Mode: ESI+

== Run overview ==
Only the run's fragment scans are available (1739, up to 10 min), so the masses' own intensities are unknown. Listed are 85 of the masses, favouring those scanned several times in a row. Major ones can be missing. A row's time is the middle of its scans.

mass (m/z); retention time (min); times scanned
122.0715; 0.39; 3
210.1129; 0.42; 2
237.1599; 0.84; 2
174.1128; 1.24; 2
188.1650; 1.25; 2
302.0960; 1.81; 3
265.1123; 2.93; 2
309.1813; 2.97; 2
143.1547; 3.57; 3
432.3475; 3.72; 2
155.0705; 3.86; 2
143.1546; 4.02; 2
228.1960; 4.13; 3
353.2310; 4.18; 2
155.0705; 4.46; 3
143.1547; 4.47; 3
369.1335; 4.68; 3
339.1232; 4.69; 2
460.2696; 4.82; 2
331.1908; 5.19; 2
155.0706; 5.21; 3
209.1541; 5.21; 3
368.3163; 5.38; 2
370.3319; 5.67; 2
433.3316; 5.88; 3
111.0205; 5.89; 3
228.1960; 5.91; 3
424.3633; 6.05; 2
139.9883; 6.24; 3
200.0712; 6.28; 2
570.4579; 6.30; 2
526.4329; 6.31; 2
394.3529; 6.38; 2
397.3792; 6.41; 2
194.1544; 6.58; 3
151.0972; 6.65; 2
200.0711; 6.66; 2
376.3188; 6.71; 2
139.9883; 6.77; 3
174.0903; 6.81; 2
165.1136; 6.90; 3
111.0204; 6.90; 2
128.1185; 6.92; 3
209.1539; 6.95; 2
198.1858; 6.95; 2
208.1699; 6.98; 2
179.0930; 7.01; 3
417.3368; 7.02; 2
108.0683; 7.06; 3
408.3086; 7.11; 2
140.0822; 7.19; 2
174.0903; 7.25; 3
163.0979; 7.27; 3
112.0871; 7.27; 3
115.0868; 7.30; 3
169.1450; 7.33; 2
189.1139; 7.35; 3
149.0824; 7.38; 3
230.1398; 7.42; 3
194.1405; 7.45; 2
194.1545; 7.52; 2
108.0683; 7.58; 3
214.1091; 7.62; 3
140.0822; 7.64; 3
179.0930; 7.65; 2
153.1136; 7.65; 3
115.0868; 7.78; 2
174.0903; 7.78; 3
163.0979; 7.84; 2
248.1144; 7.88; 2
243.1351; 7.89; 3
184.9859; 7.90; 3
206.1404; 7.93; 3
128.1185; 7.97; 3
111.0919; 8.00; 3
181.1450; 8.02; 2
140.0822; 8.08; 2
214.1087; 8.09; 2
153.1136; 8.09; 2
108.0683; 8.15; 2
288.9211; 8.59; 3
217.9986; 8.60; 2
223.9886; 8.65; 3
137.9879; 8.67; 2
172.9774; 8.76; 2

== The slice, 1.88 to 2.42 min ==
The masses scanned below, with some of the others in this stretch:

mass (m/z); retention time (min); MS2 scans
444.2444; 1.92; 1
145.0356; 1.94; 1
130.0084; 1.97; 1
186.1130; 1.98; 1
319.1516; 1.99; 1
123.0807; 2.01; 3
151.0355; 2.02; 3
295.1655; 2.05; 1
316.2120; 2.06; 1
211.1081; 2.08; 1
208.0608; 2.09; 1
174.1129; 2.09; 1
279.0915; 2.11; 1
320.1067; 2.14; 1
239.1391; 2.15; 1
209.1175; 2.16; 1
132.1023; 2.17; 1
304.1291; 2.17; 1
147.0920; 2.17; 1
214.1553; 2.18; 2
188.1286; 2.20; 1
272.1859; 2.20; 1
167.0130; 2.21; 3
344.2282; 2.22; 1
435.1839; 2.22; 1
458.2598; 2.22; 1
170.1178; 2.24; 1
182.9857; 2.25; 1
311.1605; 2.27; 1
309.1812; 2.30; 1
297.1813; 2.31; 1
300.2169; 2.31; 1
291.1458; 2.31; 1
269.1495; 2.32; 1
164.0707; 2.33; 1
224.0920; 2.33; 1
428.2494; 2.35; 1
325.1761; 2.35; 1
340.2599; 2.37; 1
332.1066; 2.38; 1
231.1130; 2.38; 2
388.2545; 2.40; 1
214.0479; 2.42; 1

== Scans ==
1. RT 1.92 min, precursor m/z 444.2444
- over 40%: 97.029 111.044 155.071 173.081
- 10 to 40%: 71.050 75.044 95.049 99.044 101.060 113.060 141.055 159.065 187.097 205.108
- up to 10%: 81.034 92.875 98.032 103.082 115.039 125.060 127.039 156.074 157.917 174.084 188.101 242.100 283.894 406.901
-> Likely formula C18H34O11 ([M+NH4]+, ion C18H38NO11+). Class: Organooxygen compounds.
Possible structures for C18H34O11 [M+NH4]+ (probability): COCC1OC(OC2C(COC)OC(O)C(OC)C2OC)C(OC)C(OC)C1O: 27%; COCC1OC(OC2C(CO)OC(O)C(OC)C2OC)C(OC)C(OC)C1OC: 6%; none of these: 67%
Peaks: 71.050 C4H7O+; 75.044 C3H7O2+; 81.034 C5H5O+; 95.049 C6H7O+; 97.029 C5H5O2+; 99.044 C5H7O2+; 101.060 C5H9O2+; 111.044 C6H7O2+; 113.060 C6H9O2+; 115.039 C5H7O3+; 125.060 C7H9O2+; 127.039 C6H7O3+; 141.055 C7H9O3+; 155.071 C8H11O3+; 159.065 C7H11O4+; 173.081 C8H13O4+; 187.097 C9H15O4+; 205.108 C9H17O5+

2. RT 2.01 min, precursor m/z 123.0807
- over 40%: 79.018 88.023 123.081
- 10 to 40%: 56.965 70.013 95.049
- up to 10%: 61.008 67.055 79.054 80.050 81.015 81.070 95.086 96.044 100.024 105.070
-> Likely formula C8H10O ([M+H]+, ion C8H11O+).
Peaks: 79.018 C5H3O+ (loss of C3H8); 79.054 C6H7+ (loss of C2H4O); 95.049 C6H7O+ (loss of C2H4); 95.086 C7H11+ (loss of CO); 123.081 C8H11O+ (precursor)

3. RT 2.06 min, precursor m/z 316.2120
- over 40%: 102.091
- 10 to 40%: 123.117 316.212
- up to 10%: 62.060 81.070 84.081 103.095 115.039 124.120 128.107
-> Likely formula C16H29NO5 ([M+H]+, ion C16H30NO5+).
Possible structures for C16H29NO5 [M+H]+ (probability): COC(=O)CCC(=O)OCCN1C(C)(C)CC(O)CC1(C)C: 11%; CC1(C)CC(OC(=O)CCCC(=O)O)CC(C)(C)N1CCO (in silico): 3%; COC(=O)CCC(=O)OC1CC(C)(C)N(CCO)C(C)(C)C1 (in silico): 3%; none of these: 83%
Peaks: 62.060 C2H8NO+; 81.070 C6H9+; 102.091 C5H12NO+; 123.117 C9H15+ (loss of C7H15NO5); 316.212 C16H30NO5+ (precursor)

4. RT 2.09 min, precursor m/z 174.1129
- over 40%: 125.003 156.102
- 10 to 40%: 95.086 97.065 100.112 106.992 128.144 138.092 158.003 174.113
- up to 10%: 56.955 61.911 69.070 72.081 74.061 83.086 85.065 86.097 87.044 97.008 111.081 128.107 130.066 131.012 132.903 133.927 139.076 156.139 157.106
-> Ion formula C8H16NO3+; adduct and structure open.
Peaks: 69.070 C5H9+ (loss of C3H7NO3); 72.081 C4H10N+ (loss of C4H6O3); 83.086 C6H11+ (loss of C2H5NO3); 85.065 C5H9O+ (loss of C3H7NO2); 86.097 C5H12N+ (loss of C3H4O3); 87.044 C4H7O2+ (loss of C4H9NO); 95.086 C7H11+ (loss of CH5NO3); 97.065 C6H9O+ (loss of C2H7NO2); 100.112 C6H14N+ (loss of C2H2O3); 111.081 C7H11O+ (loss of CH5NO2); 128.107 C7H14NO+ (loss of CH2O2); 138.092 C8H12NO+ (loss of 2 H2O); 139.076 C8H11O2+ (loss of H2O + NH3); 156.102 C8H14NO2+ (loss of H2O); 174.113 C8H16NO3+ (precursor)

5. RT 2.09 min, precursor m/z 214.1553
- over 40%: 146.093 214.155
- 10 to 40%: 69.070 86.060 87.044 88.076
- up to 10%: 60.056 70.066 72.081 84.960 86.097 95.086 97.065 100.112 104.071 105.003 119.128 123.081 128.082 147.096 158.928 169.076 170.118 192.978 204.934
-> Likely formula C10H19N3O2 ([M+H]+, ion C10H20N3O2+).
Possible structures for C10H19N3O2 [M+H]+ (probability): N-(3-carboxypropyl)-N-(3-methyl-2-butenyl) guanidine, CC(C)=CCN(CCCC(=O)O)C(=N)N: 19%; CC(C)=CCNC(N)=NCCCC(=O)O: 9%; CC(C)=CCOC(=O)CCCN=C(N)N (in silico): 8%; none of these: 64%
Peaks: 69.070 C5H9+ (loss of C5H11N3O2); 70.066 C4H8N+ (loss of C6H12N2O2); 72.081 C4H10N+ (loss of C6H10N2O2); 86.060 C4H8NO+ (loss of C6H12N2O); 87.044 C4H7O2+ (loss of C6H13N3); 88.076 C4H10NO+ (loss of C6H10N2O); 95.086 C7H11+ (loss of C3H9N3O2); 97.065 C6H9O+ (loss of C4H11N3O); 100.112 C6H14N+ (loss of C4H6N2O2); 104.071 C4H10NO2+ (loss of C6H10N2); 123.081 C8H11O+ (loss of C2H9N3O); 128.082 C5H10N3O+ (loss of C5H10O); 146.093 C5H12N3O2+ (loss of C5H8); 214.155 C10H20N3O2+ (precursor)

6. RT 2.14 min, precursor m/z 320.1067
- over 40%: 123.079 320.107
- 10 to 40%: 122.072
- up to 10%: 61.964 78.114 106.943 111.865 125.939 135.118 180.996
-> Ion formula probably C15H18N3O3S+.
Possible structures for C15H17N3O3S [M+H]+ (probability): Cc1cc(C)nc(NS(=O)(=O)c2ccc3c(c2)CCCO3)n1: 12%; none of these: 88%
Peaks: 122.072 C6H8N3+ (loss of C9H10O3S); 123.079 C6H9N3+•; 135.118 C10H15+ (loss of C5H3N3O3S); 180.996 C8H5O3S+ (loss of C7H13N3); 320.107 C15H18N3O3S+ (precursor)

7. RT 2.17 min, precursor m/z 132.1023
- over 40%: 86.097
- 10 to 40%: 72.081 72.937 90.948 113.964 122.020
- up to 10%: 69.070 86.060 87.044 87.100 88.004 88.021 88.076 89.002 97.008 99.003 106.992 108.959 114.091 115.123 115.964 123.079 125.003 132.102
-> Likely formula C6H13NO2 ([M+H]+, ion C6H14NO2+).
Possible structures for C6H13NO2 [M+H]+ (probability): Leucine, CC(C)CC(N)C(=O)O: 29%; Isoleucine, CCC(C)C(N)C(=O)O: 12%; Norleucine, CCCCC(N)C(=O)O: 5%; none of these: 54%
Peaks: 69.070 C5H9+ (loss of CH5NO2); 72.081 C4H10N+ (loss of C2H4O2); 86.097 C5H12N+ (loss of CH2O2); 132.102 C6H14NO2+ (precursor)

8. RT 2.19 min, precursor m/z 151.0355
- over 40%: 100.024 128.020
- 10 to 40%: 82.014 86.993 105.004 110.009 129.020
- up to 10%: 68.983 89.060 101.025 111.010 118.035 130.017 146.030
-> Probably not a sample metabolite as such: magnesium adduct ion, MgC5H7N2O2+.

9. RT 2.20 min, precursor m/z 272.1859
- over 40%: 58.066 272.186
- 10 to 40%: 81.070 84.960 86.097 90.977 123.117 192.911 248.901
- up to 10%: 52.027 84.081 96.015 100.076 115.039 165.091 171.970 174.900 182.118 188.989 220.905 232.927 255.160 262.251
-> Likely formula C14H25NO4 ([M+H]+, ion C14H26NO4+).
Possible structures for C14H25NO4 [M+H]+ (probability): CC1(C)CC(OC(=O)CCCC(=O)O)CC(C)(C)N1: 35%; COC(=O)CCC(=O)OC1CC(C)(C)NC(C)(C)C1: 26%; CC(CC(=O)OC1CC(C)(C)NC(C)(C)C1)C(=O)O: 5%; none of these: 34%
Peaks: 58.066 C3H8N+; 81.070 C6H9+ (loss of C8H17NO4); 84.081 C5H10N+ (loss of C9H16O4); 86.097 C5H12N+ (loss of C9H14O4); 100.076 C5H10NO+ (loss of C9H16O3); 115.039 C5H7O3+ (loss of C9H19NO); 123.117 C9H15+ (loss of C5H11NO4); 182.118 C10H16NO2+ (loss of C4H10O2); 255.160 C14H23O4+ (loss of NH3); 272.186 C14H26NO4+ (precursor)

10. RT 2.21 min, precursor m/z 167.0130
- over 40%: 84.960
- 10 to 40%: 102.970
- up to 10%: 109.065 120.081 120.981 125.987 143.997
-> Likely inorganic or metal-containing ion.

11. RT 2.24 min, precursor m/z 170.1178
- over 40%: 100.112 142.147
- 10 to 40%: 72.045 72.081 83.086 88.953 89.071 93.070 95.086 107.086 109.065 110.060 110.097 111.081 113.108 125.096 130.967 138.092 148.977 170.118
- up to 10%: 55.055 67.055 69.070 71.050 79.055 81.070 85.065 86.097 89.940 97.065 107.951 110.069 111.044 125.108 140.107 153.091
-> Likely formula C9H15NO2 ([M+H]+, ion C9H16NO2+).
Peaks: 55.055 C4H7+ (loss of C5H9NO2); 67.055 C5H7+ (loss of C4H9NO2); 69.070 C5H9+ (loss of C4H7NO2); 71.050 C4H7O+ (loss of C5H9NO); 72.045 C3H6NO+ (loss of C6H10O); 72.081 C4H10N+ (loss of C5H6O2); 79.055 C6H7+ (loss of C3H9NO2); 81.070 C6H9+ (loss of C3H7NO2); 83.086 C6H11+ (loss of C3H5NO2); 85.065 C5H9O+ (loss of C4H7NO); 86.097 C5H12N+ (loss of C4H4O2); 93.070 C7H9+ (loss of C2H7NO2); 95.086 C7H11+ (loss of C2H5NO2); 97.065 C6H9O+ (loss of C3H7NO); 100.112 C6H14N+ (loss of C3H2O2); 107.086 C8H11+ (loss of CH5NO2); 109.065 C7H9O+ (loss of C2H7NO); 110.060 C6H8NO+ (loss of C3H8O); 110.097 C7H12N+ (loss of C2H4O2); 111.044 C6H7O2+ (loss of C3H9N); 111.081 C7H11O+ (loss of C2H5NO); 125.096 C8H13O+ (loss of CH3NO); 138.092 C8H12NO+ (loss of CH4O); 140.107 C8H14NO+ (loss of CH2O); 153.091 C9H13O2+ (loss of NH3); 170.118 C9H16NO2+ (precursor)

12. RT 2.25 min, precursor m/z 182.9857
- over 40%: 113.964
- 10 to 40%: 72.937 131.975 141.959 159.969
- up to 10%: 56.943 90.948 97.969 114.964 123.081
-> Likely inorganic or metal-containing ion.

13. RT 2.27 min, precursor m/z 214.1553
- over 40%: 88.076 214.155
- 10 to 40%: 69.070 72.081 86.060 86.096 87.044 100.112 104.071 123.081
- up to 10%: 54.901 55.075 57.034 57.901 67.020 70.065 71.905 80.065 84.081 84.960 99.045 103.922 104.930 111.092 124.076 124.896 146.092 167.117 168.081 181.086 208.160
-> Ion formula probably C10H20N3O2+.
Peaks: 57.034 C3H5O+ (loss of C7H15N3O); 69.070 C5H9+ (loss of C5H11N3O2); 70.065 C4H8N+ (loss of C6H12N2O2); 72.081 C4H10N+ (loss of C6H10N2O2); 84.081 C5H10N+ (loss of C5H10N2O2); 86.060 C4H8NO+ (loss of C6H12N2O); 86.096 C5H12N+ (loss of C5H8N2O2); 87.044 C4H7O2+ (loss of C6H13N3); 88.076 C4H10NO+ (loss of C6H10N2O); 99.045 C5H7O2+ (loss of C5H13N3); 100.112 C6H14N+ (loss of C4H6N2O2); 104.071 C4H10NO2+ (loss of C6H10N2); 111.092 C6H11N2+ (loss of C4H9NO2); 123.081 C8H11O+ (loss of C2H9N3O); 124.076 C7H10NO+ (loss of C3H10N2O); 146.092 C5H12N3O2+ (loss of C5H8); 214.155 C10H20N3O2+ (precursor)

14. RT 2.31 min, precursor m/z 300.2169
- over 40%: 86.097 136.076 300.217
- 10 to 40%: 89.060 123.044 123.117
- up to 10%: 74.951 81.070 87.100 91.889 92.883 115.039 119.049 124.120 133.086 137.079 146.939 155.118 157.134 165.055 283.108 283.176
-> Ion formula C16H30NO4+; adduct and structure open.
Possible structures for C16H29NO4 [M+H]+ (probability): CCN1C(C)(C)CC(OC(=O)CCCC(=O)O)CC1(C)C (in silico): 11%; CCN1C(C)(C)CC(OC(=O)CCC(=O)OC)CC1(C)C: 4%; CN1C(C)(C)CC(OC(=O)CCCCC(=O)O)CC1(C)C: 4%; none of these: 81%
Peaks: 81.070 C6H9+; 86.097 C5H12N+; 115.039 C5H7O3+ (loss of C11H23NO); 123.044 C7H7O2+; 123.117 C9H15+ (loss of C7H15NO4); 136.076 C8H10NO+; 165.055 C9H9O3+; 300.217 C16H30NO4+ (precursor)

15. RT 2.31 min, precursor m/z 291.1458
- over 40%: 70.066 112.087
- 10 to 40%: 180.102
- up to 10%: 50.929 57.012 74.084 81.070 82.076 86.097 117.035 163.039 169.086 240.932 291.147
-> By mass alone: 169.086 C9H13O3+, 112.087 C5H10N3+, 86.097 C5H12N+, 70.066 C4H8N+. Tentative formulas, best first: C14H19N4O3+, score 0.10.

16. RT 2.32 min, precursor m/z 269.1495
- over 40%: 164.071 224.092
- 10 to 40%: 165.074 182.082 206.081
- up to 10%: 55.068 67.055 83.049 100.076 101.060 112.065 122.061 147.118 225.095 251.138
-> Likely formula C13H17NO4 ([M+NH4]+, ion C13H21N2O4+).
Peaks: 67.055 C5H7+; 83.049 C5H7O+ (loss of C8H14N2O3); 100.076 C5H10NO+ (loss of C8H11NO3); 101.060 C5H9O2+ (loss of C8H12N2O2); 122.061 C7H8NO+ (loss of C6H13NO3); 147.118 C11H15+ (loss of C2H6N2O4); 164.071 C9H10NO2+ (loss of C4H11NO2); 182.082 C9H12NO3+ (loss of C4H9NO); 206.081 C11H12NO3+; 224.092 C11H14NO4+ (loss of C2H7N)

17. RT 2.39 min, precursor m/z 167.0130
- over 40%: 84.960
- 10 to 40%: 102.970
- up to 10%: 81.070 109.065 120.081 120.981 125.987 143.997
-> Likely inorganic or metal-containing ion.

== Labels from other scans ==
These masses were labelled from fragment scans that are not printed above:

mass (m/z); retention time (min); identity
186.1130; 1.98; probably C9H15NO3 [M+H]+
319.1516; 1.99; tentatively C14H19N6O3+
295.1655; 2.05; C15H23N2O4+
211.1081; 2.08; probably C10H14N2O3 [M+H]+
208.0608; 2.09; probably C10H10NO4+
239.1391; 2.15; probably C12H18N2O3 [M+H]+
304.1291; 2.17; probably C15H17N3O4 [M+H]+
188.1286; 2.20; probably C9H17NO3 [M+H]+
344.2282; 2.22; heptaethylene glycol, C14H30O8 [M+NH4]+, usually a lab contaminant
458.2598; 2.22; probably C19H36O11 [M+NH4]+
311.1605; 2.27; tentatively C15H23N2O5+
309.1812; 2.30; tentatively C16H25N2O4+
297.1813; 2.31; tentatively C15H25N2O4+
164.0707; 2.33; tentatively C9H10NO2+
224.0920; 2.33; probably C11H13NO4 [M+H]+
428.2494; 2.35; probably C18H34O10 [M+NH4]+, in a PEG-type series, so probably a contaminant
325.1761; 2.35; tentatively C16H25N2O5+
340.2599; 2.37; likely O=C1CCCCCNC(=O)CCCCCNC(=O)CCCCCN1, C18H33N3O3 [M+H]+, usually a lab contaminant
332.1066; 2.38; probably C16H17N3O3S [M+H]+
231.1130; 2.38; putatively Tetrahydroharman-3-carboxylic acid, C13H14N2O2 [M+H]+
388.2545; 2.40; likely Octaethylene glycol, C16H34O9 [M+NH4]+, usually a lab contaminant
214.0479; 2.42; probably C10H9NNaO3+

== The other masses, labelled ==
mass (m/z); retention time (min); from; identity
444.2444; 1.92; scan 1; probably C18H34O11 [M+NH4]+
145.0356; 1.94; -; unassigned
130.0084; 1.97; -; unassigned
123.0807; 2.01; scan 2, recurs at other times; probably C8H10O [M+H]+ (perhaps background, or a peak's tail)
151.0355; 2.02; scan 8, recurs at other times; probably a magnesium adduct ion (perhaps background, or a peak's tail)
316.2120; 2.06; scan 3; probably C16H29NO5 [M+H]+
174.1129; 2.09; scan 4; C8H16NO3+
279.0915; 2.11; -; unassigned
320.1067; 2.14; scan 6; tentatively C15H18N3O3S+
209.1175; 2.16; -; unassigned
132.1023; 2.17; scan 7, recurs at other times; probably C6H13NO2 [M+H]+ (perhaps background, or a peak's tail)
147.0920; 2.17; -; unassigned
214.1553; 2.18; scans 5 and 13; probably C10H19N3O2 [M+H]+
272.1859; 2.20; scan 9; probably C14H25NO4 [M+H]+
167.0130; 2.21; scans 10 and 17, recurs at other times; probably an inorganic or metal-containing ion (perhaps background, or a peak's tail)
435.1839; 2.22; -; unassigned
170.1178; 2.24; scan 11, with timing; probably [M+H-H2O]+ of the molecule that gives 188.1286 (C9H17NO3)
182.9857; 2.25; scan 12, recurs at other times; probably an inorganic or metal-containing ion (perhaps background, or a peak's tail)
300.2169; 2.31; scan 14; C16H30NO4+
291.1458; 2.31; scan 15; unassigned
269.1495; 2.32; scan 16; probably C13H17NO4 [M+NH4]+

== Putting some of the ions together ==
- At 2.20 min, 2 masses probably come from one molecule, C9H17NO3: 188.1286 [M+H]+ and 170.1178 [M+H-H2O]+.